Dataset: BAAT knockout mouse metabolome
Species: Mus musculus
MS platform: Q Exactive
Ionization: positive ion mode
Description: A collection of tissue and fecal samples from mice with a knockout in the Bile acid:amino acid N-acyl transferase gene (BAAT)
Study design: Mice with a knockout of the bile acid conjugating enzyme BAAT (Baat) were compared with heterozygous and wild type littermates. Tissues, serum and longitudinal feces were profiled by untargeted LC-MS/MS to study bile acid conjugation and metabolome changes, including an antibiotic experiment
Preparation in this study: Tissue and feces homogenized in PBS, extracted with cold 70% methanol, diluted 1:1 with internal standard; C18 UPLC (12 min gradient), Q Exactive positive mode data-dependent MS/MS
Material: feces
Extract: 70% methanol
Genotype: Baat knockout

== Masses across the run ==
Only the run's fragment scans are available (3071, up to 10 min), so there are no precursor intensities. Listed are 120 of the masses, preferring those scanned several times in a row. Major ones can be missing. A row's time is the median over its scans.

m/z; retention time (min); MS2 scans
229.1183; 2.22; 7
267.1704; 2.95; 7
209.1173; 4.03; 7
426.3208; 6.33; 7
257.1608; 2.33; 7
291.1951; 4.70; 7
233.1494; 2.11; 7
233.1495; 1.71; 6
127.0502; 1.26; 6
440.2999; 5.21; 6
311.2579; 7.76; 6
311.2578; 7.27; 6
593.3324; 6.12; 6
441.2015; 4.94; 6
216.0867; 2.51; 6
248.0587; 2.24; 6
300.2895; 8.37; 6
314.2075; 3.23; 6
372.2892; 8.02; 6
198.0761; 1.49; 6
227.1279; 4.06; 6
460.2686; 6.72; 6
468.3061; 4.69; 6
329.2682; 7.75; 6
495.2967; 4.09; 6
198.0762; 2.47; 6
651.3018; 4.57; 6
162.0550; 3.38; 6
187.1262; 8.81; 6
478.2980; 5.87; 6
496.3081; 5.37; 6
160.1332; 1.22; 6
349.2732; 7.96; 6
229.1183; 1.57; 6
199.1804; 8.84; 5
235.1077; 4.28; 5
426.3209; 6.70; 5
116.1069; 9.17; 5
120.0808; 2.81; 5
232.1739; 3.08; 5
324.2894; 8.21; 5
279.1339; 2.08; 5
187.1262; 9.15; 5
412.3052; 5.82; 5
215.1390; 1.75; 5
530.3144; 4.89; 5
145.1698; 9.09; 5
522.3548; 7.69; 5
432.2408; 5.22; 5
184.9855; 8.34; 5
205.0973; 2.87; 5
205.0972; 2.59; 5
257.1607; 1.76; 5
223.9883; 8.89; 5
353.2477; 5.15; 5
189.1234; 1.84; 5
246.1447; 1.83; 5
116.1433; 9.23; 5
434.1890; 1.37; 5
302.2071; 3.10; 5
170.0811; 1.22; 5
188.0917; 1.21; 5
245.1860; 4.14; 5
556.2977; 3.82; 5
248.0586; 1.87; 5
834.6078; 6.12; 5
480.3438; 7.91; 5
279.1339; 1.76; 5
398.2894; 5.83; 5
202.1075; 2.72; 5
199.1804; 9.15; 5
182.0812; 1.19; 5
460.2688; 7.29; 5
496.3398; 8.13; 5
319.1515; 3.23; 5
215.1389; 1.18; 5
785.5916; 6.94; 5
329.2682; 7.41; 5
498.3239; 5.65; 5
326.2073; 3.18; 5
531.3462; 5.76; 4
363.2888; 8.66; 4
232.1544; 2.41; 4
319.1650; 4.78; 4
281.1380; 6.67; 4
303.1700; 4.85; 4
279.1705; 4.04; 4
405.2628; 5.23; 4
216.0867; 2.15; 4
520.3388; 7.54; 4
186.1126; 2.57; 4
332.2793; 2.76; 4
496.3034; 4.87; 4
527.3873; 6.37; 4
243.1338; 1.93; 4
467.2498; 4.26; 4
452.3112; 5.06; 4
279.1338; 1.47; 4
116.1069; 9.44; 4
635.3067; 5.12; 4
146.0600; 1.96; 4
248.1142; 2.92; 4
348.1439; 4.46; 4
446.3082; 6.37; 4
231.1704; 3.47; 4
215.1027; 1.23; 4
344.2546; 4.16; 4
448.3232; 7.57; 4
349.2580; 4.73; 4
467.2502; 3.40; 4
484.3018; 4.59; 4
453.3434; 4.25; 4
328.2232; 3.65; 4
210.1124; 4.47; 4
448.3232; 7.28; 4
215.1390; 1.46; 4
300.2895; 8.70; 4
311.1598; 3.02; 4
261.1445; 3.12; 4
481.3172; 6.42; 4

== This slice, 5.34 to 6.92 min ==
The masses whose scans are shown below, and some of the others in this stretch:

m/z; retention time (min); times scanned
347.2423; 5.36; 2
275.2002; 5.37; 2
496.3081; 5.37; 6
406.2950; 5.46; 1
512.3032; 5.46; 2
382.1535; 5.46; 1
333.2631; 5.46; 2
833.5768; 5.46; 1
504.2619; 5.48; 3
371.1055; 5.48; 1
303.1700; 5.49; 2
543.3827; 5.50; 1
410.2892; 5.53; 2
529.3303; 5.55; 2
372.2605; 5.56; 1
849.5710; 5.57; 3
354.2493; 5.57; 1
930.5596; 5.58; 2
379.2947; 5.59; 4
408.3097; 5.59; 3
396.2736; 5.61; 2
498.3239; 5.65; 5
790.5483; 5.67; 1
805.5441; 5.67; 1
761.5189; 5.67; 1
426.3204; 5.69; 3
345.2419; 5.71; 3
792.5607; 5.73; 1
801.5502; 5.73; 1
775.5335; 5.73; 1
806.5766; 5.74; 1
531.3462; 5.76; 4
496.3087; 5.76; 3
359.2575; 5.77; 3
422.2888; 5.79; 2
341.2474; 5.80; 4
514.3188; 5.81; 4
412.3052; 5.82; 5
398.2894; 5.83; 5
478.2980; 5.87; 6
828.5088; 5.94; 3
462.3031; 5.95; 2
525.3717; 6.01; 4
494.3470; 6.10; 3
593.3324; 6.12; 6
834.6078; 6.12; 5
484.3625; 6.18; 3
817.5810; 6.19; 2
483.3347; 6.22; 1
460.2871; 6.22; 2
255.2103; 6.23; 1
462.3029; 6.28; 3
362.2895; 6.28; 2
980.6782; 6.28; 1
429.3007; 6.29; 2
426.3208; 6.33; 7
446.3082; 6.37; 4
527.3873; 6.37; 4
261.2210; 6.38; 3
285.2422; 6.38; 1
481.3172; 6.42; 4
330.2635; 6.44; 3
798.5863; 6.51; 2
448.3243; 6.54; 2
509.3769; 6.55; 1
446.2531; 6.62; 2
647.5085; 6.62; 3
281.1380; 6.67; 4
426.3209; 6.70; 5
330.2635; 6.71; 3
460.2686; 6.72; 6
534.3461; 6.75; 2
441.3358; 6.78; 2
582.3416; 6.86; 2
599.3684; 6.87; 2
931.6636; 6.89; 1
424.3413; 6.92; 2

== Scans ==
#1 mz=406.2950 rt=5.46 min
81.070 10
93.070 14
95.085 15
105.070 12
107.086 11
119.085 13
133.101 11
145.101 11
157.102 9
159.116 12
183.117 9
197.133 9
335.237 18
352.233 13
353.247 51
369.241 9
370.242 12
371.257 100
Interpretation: C24H40NO4+; most likely C24H36O4 as [M+NH4]+. No structure assigned. Estimated probability 0.84. Likely class: Steroids and steroid derivatives.
Fragment ions: m/z 81.070 C6H9+; m/z 93.070 C7H9+; m/z 95.085 C7H11+; m/z 105.070 C8H9+; m/z 107.086 C8H11+; m/z 119.085 C9H11+; m/z 133.101 C10H13+; m/z 145.101 C11H13+; m/z 157.102 C12H13+; m/z 159.116 C12H15+; m/z 183.117 C14H15+; m/z 197.133 C15H17+; m/z 335.237 C24H31O+; m/z 353.247 C24H33O2+; m/z 371.257 C24H35O3+

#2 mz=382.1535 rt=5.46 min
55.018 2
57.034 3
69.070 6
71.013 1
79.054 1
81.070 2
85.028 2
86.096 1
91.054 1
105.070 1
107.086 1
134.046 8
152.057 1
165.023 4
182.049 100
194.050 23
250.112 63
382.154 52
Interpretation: Likely CSc1nc(NCC=C(C)C)c2ncn(C3OC(CO)C(O)C3O)c2n1 (C16H23N5O4S, [M+H]+). Estimated probability 0.78. Likely class: Purine nucleosides.
Fragment ions: m/z 69.070 C5H9+; m/z 134.046 C5H4N5+; m/z 182.049 C6H8N5S+; m/z 194.050 C7H8N5S+; m/z 250.112 C11H16N5S+; m/z 382.154 C16H24N5O4S+ (precursor)
Structure candidates for C16H23N5O4S [M+H]+, most likely first: CSc1nc(NCC=C(C)C)c2ncn(C3OC(CO)C(O)C3O)c2n1 (0.78); none of these (0.22)

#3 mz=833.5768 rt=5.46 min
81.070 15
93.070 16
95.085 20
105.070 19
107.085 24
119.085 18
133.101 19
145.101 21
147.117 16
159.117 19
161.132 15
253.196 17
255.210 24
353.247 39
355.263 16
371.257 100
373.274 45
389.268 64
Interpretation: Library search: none. No formula scored well. Low-mass fragments fit 161.132 C12H17+, 159.117 C12H15+, 147.117 C11H15+, 145.101 C11H13+, 133.101 C10H13+, 119.085 C9H11+, 107.085 C8H11+, 105.070 C8H9+, 95.085 C7H11+, 93.070 C7H9+, 81.070 C6H9+.

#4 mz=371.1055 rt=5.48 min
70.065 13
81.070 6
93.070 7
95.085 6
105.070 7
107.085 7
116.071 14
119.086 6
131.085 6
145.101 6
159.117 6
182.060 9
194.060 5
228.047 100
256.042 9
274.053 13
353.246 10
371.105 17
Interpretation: Best ion formula, uncertain: C19H19N2O4S+. Estimated probability 0.75. Likely class: Carboxylic acids and derivatives.
Fragment ions: m/z 70.065 C4H8N+; m/z 81.070 C6H9+; m/z 93.070 C7H9+; m/z 95.085 C7H11+; m/z 105.070 C8H9+; m/z 107.085 C8H11+; m/z 116.071 C5H10NO2+; m/z 119.086 C9H11+; m/z 131.085 C10H11+; m/z 145.101 C11H13+; m/z 159.117 C12H15+; m/z 182.060 C12H8NO+; m/z 194.060 C13H8NO+; m/z 228.047 C13H10NOS+; m/z 256.042 C14H10NO2S+; m/z 274.053 C14H12NO3S+; m/z 371.105 C19H19N2O4S+ (precursor)

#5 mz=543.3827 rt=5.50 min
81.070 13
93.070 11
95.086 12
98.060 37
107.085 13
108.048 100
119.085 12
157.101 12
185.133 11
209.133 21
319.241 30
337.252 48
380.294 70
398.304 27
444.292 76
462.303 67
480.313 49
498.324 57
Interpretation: C29H55N2O5S+; most likely C29H51NO5S as [M+NH4]+. No structure assigned. Estimated probability 0.71. Likely class: Steroids and steroid derivatives.
Fragment ions: m/z 81.070 C6H9+; m/z 93.070 C7H9+; m/z 95.086 C7H11+; m/z 98.060 C5H8NO+; m/z 107.085 C8H11+; m/z 108.048 C3H10NOS+; m/z 119.085 C9H11+; m/z 157.101 C12H13+; m/z 185.133 C14H17+; m/z 209.133 C16H17+; m/z 319.241 C16H35N2O2S+; m/z 337.252 C16H37N2O3S+; m/z 380.294 C26H38NO+; m/z 398.304 C26H40NO2+; m/z 444.292 C27H42NO2S+; m/z 462.303 C27H44NO3S+; m/z 480.313 C27H46NO4S+; m/z 498.324 C27H48NO5S+

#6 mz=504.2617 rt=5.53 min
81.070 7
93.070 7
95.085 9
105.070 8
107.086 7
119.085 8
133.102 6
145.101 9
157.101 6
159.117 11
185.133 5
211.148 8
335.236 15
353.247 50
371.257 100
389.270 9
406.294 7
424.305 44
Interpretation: Ion formula C24H42NO8S+; adduct and structure open.

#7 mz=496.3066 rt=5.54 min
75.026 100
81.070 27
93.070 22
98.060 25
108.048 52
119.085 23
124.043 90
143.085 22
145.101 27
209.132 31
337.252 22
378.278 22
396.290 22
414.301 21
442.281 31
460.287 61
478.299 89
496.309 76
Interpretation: Best ion formula, uncertain: C27H46NO5S+. Estimated probability 0.75. Likely class: Steroids and steroid derivatives.
Fragment ions: m/z 75.026 C3H7S+; m/z 81.070 C6H9+; m/z 93.070 C7H9+; m/z 98.060 C5H8NO+; m/z 108.048 C3H10NOS+; m/z 119.085 C9H11+; m/z 124.043 C3H10NO2S+; m/z 143.085 C11H11+; m/z 145.101 C11H13+; m/z 209.132 C16H17+; m/z 337.252 C24H33O+; m/z 378.278 C26H36NO+; m/z 396.290 C26H38NO2+; m/z 414.301 C26H40NO3+; m/z 460.287 C27H42NO3S+; m/z 478.299 C27H44NO4S+; m/z 496.309 C27H46NO5S+ (precursor)
Structure candidates for C27H45NO5S [M+H]+, most likely first: CC(CCC(=O)NCCS(C)=O)C1CCC2C3C(=O)CC4CC(O)CCC4(C)C3CC(O)C12C (0.32); none of these (0.68)

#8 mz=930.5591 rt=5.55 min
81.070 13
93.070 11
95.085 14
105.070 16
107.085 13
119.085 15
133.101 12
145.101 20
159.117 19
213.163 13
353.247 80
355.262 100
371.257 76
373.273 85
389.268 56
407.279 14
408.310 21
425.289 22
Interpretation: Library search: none. No formula scored well. Low-mass fragments fit 159.117 C12H15+, 145.101 C11H13+, 133.101 C10H13+, 119.085 C9H11+, 107.085 C8H11+, 105.070 C8H9+, 95.085 C7H11+, 93.070 C7H9+, 81.070 C6H9+.

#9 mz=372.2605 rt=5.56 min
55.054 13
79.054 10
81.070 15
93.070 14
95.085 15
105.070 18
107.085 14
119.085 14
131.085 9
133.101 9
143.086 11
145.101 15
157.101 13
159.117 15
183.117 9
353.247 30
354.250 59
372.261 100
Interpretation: Ion formula C24H35O3+; adduct and structure open. Estimated probability 0.98. Likely class: Steroids and steroid derivatives. What was isolated is the M+1 isotope of that ion.

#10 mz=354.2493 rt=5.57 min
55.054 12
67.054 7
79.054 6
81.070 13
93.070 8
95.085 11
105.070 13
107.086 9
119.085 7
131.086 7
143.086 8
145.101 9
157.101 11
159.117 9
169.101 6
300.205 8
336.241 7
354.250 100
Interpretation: C24H33O2+; most likely C24H36O4 as [M+H-2H2O]+. No structure assigned. What was isolated is the M+1 isotope of that ion. Estimated probability 0.72.

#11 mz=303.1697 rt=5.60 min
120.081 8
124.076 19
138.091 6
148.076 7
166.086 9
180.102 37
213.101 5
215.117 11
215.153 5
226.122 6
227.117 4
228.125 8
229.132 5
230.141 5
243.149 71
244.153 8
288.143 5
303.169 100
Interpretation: Tentatively CCC1=C(C)C(=O)NC1=Cc1[nH]c(C)c(CCC(=O)O)c1C or a related isomer (C17H22N2O3, [M+H]+). Estimated probability 0.51.
Fragment ions: m/z 120.081 C8H10N+; m/z 124.076 C7H10NO+; m/z 138.091 C8H12NO+; m/z 148.076 C9H10NO+; m/z 166.086 C9H12NO2+; m/z 180.102 C10H14NO2+; m/z 213.101 C13H13N2O+; m/z 215.117 C13H15N2O+; m/z 226.122 C15H16NO+; m/z 227.117 C14H15N2O+; m/z 228.125 C14H16N2O+•; m/z 229.132 C14H17N2O+; m/z 243.149 C15H19N2O+; m/z 303.169 C17H23N2O3+ (precursor)
Structure candidates for C17H22N2O3 [M+H]+, most likely first: CCC1=C(C)C(=O)NC1=Cc1[nH]c(C)c(CCC(=O)O)c1C (0.36); CCC1=C(CC)C(=Cc2[nH]cc(CCC(=O)O)c2C)NC1=O (0.03); none of these (0.61)

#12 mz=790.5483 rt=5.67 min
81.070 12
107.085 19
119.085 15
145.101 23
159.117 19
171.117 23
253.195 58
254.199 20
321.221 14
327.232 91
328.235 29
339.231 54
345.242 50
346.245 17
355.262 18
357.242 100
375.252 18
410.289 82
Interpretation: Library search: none. No formula scored well. Low-mass fragments fit 171.117 C13H15+, 159.117 C12H15+, 145.101 C11H13+, 119.085 C9H11+, 107.085 C8H11+, 81.070 C6H9+.

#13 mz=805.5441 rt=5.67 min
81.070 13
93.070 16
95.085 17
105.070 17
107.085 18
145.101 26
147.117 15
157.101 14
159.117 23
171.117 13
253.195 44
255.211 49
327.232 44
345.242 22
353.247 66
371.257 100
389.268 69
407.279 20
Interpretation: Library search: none. No formula scored well. Low-mass fragments fit 171.117 C13H15+, 159.117 C12H15+, 157.101 C12H13+, 147.117 C11H15+, 145.101 C11H13+, 107.085 C8H11+, 105.070 C8H9+, 95.085 C7H11+, 93.070 C7H9+, 81.070 C6H9+.

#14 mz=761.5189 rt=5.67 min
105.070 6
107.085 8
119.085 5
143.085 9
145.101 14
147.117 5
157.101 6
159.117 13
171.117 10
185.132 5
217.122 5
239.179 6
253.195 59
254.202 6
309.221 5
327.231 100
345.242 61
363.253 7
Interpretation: Best ion formula, uncertain: C44H73O10+. Estimated probability 0.75.
Fragment ions: m/z 105.070 C8H9+; m/z 107.085 C8H11+; m/z 119.085 C9H11+; m/z 143.085 C11H11+; m/z 145.101 C11H13+; m/z 147.117 C11H15+; m/z 157.101 C12H13+; m/z 159.117 C12H15+; m/z 171.117 C13H15+; m/z 185.132 C14H17+; m/z 217.122 C14H17O2+; m/z 239.179 C18H23+; m/z 253.195 C19H25+; m/z 309.221 C22H29O+; m/z 327.231 C22H31O2+; m/z 345.242 C22H33O3+; m/z 363.253 C22H35O4+

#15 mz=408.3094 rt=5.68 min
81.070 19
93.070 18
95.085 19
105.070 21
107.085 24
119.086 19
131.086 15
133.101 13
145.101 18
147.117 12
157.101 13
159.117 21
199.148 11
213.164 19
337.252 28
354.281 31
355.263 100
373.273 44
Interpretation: Tentatively 7alpha-hydroxy-3-oxo-5beta-cholan-24-oate, CC(CCC(=O)O)C1CCC2C3C(O)CC4CC(=O)CCC4(C)C3CCC12C or a related isomer (C24H38O4, [M+NH4]+). Estimated probability 0.66. Likely class: Steroids and steroid derivatives.
Fragment ions: m/z 81.070 C6H9+; m/z 93.070 C7H9+; m/z 95.085 C7H11+; m/z 105.070 C8H9+; m/z 107.085 C8H11+; m/z 119.086 C9H11+; m/z 131.086 C10H11+; m/z 133.101 C10H13+; m/z 145.101 C11H13+; m/z 147.117 C11H15+; m/z 157.101 C12H13+; m/z 159.117 C12H15+; m/z 199.148 C15H19+; m/z 213.164 C16H21+; m/z 337.252 C24H33O+; m/z 355.263 C24H35O2+; m/z 373.273 C24H37O3+

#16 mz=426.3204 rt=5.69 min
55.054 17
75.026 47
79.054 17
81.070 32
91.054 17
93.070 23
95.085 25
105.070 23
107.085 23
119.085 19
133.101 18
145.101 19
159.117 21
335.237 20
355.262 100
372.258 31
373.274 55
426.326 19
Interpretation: [M+NH4]+ of C24H40O5; best candidate, uncertain: cholic acid, CC(CCC(=O)O)C1CCC2C3C(O)CC4CC(O)CCC4(C)C3CC(O)C12C. Estimated probability 0.54. Likely class: Steroids and steroid derivatives.
Fragment ions: m/z 55.054 C4H7+; m/z 79.054 C6H7+; m/z 81.070 C6H9+; m/z 91.054 C7H7+; m/z 93.070 C7H9+; m/z 95.085 C7H11+; m/z 105.070 C8H9+; m/z 107.085 C8H11+; m/z 119.085 C9H11+; m/z 133.101 C10H13+; m/z 145.101 C11H13+; m/z 159.117 C12H15+; m/z 355.262 C24H35O2+; m/z 373.274 C24H37O3+; m/z 426.326 C24H44NO5+ (precursor)
Structure candidates for C24H40O5 [M+NH4]+, most likely first: cholic acid, CC(CCC(=O)O)C1CCC2C3C(O)CC4CC(O)CCC4(C)C3CC(O)C12C (0.54); Muricholic acid, CC(CCC(=O)O)C1CCC2C3C(O)C(O)C4CC(O)CCC4(C)C3CCC12C (0.07); none of these (0.39)

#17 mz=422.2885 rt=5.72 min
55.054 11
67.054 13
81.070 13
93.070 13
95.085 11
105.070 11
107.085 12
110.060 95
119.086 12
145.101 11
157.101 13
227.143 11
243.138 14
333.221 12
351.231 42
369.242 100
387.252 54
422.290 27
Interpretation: Best ion formula, uncertain: C24H40NO5+. A better scan would help confirm this. Estimated probability 0.78.
Fragment ions: m/z 55.054 C4H7+; m/z 67.054 C5H7+; m/z 81.070 C6H9+; m/z 93.070 C7H9+; m/z 95.085 C7H11+; m/z 105.070 C8H9+; m/z 107.085 C8H11+; m/z 119.086 C9H11+; m/z 145.101 C11H13+; m/z 157.101 C12H13+; m/z 227.143 C16H19O+; m/z 333.221 C24H29O+; m/z 351.231 C24H31O2+; m/z 369.242 C24H33O3+; m/z 387.252 C24H35O4+; m/z 422.290 C24H40NO5+ (precursor)

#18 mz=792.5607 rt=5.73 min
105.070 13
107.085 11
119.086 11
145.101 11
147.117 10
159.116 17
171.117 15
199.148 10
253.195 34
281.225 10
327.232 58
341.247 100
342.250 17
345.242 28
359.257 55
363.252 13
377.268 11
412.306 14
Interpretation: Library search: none. No formula scored well. Low-mass fragments fit 171.117 C13H15+, 159.116 C12H15+, 147.117 C11H15+, 145.101 C11H13+, 119.086 C9H11+, 107.085 C8H11+, 105.070 C8H9+.

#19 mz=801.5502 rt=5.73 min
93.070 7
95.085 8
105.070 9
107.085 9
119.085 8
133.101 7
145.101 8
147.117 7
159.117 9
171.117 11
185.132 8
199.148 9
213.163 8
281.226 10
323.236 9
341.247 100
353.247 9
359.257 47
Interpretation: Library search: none. No formula scored well. Low-mass fragments fit 171.117 C13H15+, 159.117 C12H15+, 147.117 C11H15+, 145.101 C11H13+, 133.101 C10H13+, 119.085 C9H11+, 107.085 C8H11+, 105.070 C8H9+, 95.085 C7H11+, 93.070 C7H9+.

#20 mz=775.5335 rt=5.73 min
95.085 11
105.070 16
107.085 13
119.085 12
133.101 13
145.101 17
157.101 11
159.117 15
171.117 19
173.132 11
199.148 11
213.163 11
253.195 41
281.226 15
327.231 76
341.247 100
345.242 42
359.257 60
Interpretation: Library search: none. No formula scored well. Low-mass fragments fit 173.132 C13H17+, 171.117 C13H15+, 159.117 C12H15+, 157.101 C12H13+, 145.101 C11H13+, 133.101 C10H13+, 119.085 C9H11+, 107.085 C8H11+, 105.070 C8H9+, 95.085 C7H11+.

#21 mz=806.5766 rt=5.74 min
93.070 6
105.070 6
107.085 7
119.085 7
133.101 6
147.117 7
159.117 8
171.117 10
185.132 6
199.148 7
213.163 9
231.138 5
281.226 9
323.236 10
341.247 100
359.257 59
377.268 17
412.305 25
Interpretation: Best ion formula, uncertain: C46H80NO10+. Another ion of the same compound would help confirm this. Estimated probability 0.51.
Fragment ions: m/z 93.070 C7H9+; m/z 105.070 C8H9+; m/z 107.085 C8H11+; m/z 119.085 C9H11+; m/z 133.101 C10H13+; m/z 147.117 C11H15+; m/z 159.117 C12H15+; m/z 171.117 C13H15+; m/z 185.132 C14H17+; m/z 199.148 C15H19+; m/z 213.163 C16H21+; m/z 231.138 C15H19O2+; m/z 281.226 C21H29+; m/z 323.236 C23H31O+; m/z 341.247 C23H33O2+; m/z 359.257 C23H35O3+; m/z 377.268 C23H37O4+; m/z 412.305 C23H42NO5+

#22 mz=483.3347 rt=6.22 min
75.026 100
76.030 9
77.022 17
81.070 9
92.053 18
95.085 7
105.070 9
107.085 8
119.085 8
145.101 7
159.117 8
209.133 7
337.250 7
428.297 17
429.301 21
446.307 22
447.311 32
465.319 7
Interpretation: Best ion formula, uncertain: C27H48NO4S+. What was isolated is the M+1 isotope of that ion. Estimated probability 0.50.

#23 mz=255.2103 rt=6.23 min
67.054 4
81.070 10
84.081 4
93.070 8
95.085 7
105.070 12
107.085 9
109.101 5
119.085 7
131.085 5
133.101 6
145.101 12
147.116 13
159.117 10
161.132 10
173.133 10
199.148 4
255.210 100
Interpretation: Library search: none. No formula scored well. Neutral losses: C4H8 to 199.148. Low-mass fragments fit 173.133 C13H17+, 161.132 C12H17+, 159.117 C12H15+, 147.116 C11H15+, 145.101 C11H13+, 133.101 C10H13+, 131.085 C10H11+, 119.085 C9H11+, 109.101 C8H13+, 107.085 C8H11+, 105.070 C8H9+, 95.085 C7H11+, 93.070 C7H9+, 81.070 C6H9+, 67.054 C5H7+.

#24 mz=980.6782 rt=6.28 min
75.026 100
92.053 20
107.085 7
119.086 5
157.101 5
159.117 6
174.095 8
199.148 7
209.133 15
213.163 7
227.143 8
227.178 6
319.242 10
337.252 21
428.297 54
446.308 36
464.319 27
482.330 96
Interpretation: C54H98N3O8S2+; most likely C27H47NO4S as [2M+NH4]+. No structure assigned. Estimated probability 0.92. Likely class: Steroids and steroid derivatives. Another ion of the same compound would help confirm this.
Fragment ions: m/z 75.026 C3H7S+; m/z 92.053 C3H10NS+; m/z 107.085 C8H11+; m/z 119.086 C9H11+; m/z 157.101 C12H13+; m/z 159.117 C12H15+; m/z 174.095 C8H16NOS+; m/z 199.148 C15H19+; m/z 213.163 C16H21+; m/z 227.143 C16H19O+; m/z 227.178 C17H23+; m/z 446.308 C27H44NO2S+; m/z 464.319 C27H46NO3S+; m/z 482.330 C27H48NO4S+

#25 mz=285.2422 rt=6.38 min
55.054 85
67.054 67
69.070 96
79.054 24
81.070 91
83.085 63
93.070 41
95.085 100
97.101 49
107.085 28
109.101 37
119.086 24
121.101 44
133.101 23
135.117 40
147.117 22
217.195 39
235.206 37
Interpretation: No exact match. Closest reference: Methyl 12-hydroxyoctadecanoate, CCCCCCC(O)CCCCCCCCCCC(=O)OC ([M+H]+ 315.2894), shifted by -30.0470 (-C2H6). 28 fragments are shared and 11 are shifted. So [M+H]+ of C17H32O3. Treat the relationship as a lead only.
Fragment ions: m/z 55.054 C4H7+; m/z 67.054 C5H7+; m/z 69.070 C5H9+; m/z 79.054 C6H7+; m/z 81.070 C6H9+; m/z 83.085 C6H11+; m/z 93.070 C7H9+; m/z 95.085 C7H11+; m/z 97.101 C7H13+; m/z 107.085 C8H11+; m/z 109.101 C8H13+; m/z 119.086 C9H11+; m/z 133.101 C10H13+; m/z 135.117 C10H15+; m/z 147.117 C11H15+; m/z 217.195 C16H25+; m/z 235.206 C16H27O+

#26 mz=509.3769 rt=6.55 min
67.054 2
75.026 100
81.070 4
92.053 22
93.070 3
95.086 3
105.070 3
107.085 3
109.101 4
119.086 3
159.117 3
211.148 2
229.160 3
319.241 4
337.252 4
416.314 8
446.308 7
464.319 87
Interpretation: Best ion formula, uncertain: C29H53N2O3S+. Another ion of the same compound would help confirm this. Estimated probability 0.75.
Fragment ions: m/z 75.026 C3H7S+; m/z 92.053 C3H10NS+; m/z 109.101 C8H13+; m/z 337.252 C16H37N2O3S+; m/z 446.308 C27H44NO2S+; m/z 464.319 C27H46NO3S+

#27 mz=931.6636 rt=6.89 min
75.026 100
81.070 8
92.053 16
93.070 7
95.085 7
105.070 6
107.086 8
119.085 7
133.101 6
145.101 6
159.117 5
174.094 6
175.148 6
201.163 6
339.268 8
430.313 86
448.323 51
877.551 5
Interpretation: Best ion formula, uncertain: C54H95N2O6S2+. Another ion of the same compound would help confirm this. Estimated probability 0.72.
Fragment ions: m/z 75.026 C3H7S+; m/z 81.070 C6H9+; m/z 92.053 C3H10NS+; m/z 93.070 C7H9+; m/z 95.085 C7H11+; m/z 105.070 C8H9+; m/z 107.086 C8H11+; m/z 119.085 C9H11+; m/z 133.101 C10H13+; m/z 145.101 C11H13+; m/z 159.117 C12H15+; m/z 174.094 C8H16NOS+; m/z 175.148 C13H19+; m/z 201.163 C15H21+; m/z 339.268 C24H35O+; m/z 430.313 C27H44NOS+; m/z 448.323 C27H46NO2S+

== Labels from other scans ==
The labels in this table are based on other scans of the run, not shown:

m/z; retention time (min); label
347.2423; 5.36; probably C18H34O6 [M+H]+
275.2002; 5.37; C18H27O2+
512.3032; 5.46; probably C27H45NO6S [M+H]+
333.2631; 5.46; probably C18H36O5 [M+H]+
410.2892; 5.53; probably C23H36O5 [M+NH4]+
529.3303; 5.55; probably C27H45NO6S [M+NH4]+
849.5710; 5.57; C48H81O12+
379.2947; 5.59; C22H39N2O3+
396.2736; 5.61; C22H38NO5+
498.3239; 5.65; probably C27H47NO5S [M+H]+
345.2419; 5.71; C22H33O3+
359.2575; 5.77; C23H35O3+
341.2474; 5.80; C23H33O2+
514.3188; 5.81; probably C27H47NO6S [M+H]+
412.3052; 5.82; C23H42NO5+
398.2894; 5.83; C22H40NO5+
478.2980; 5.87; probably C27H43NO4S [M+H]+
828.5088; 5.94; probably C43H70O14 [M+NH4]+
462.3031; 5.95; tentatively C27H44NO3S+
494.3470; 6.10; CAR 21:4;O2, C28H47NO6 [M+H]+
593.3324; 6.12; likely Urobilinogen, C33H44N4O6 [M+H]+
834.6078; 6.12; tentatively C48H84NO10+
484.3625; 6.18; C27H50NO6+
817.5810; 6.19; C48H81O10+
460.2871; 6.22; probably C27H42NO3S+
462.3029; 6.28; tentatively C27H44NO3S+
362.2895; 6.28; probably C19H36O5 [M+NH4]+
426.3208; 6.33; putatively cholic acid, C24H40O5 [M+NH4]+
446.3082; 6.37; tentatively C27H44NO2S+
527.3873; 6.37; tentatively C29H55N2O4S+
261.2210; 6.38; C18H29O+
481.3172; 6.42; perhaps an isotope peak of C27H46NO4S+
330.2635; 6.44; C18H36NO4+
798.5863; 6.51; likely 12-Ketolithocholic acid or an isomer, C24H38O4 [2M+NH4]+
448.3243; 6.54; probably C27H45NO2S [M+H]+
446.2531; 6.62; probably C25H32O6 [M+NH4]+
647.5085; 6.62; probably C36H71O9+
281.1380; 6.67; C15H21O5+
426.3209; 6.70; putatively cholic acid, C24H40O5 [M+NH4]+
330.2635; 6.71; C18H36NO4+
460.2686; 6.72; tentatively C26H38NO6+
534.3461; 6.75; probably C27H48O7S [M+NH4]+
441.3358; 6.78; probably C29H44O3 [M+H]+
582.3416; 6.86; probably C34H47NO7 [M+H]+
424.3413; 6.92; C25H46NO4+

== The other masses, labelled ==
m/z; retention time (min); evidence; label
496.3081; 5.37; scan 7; tentatively C27H46NO5S+
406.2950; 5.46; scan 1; probably C24H36O4 [M+NH4]+
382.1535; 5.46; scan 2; likely CSc1nc(NCC=C(C)C)c2ncn(C3OC(CO)C(O)C3O)c2n1, C16H23N5O4S [M+H]+
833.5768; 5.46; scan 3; unknown
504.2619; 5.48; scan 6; probably C24H42NO8S+
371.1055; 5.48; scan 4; tentatively C19H19N2O4S+
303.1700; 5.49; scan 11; tentatively CCC1=C(C)C(=O)NC1=Cc1[nH]c(C)c(CCC(=O)O)c1C or an isomer, C17H22N2O3 [M+H]+
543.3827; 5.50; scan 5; probably C29H51NO5S [M+NH4]+
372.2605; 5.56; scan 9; perhaps an isotope peak of C24H35O3+
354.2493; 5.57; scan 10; perhaps an isotope peak of C24H33O2+
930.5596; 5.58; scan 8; unknown
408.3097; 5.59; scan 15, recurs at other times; tentatively 7alpha-hydroxy-3-oxo-5beta-cholan-24-oate or an isomer, C24H38O4 [M+NH4]+ (perhaps background, or a peak's tail)
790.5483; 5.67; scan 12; unknown
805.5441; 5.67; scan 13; unknown
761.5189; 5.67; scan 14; tentatively C44H73O10+
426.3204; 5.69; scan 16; tentatively cholic acid, C24H40O5 [M+NH4]+
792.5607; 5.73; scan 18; unknown
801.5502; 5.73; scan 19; unknown
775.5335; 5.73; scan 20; unknown
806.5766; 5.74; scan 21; tentatively C46H80NO10+
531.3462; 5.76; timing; probably [M+NH4]+ of the molecule that gives 514.3188 (C27H47NO6S)
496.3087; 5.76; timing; probably [M+H-H2O]+ of the molecule that gives 514.3188 (C27H47NO6S)
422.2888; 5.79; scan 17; tentatively C24H40NO5+
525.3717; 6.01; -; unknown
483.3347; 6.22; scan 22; perhaps an isotope peak of C27H48NO4S+
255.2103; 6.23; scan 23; unknown
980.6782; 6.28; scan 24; probably C27H47NO4S [2M+NH4]+
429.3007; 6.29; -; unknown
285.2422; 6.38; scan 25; probably C17H32O3 [M+H]+
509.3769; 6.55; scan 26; tentatively C29H53N2O3S+
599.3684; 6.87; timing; probably [M+NH4]+ of the molecule that gives 582.3416 (C34H47NO7)
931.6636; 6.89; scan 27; tentatively C54H95N2O6S2+

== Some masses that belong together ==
- At 5.81 min, 3 masses probably come from one molecule, C27H47NO6S: 514.3188 [M+H]+, 531.3462 [M+NH4]+ and 496.3087 [M+H-H2O]+.
- At 6.86 min, 2 masses probably come from one molecule, C34H47NO7: 582.3416 [M+H]+ and 599.3684 [M+NH4]+.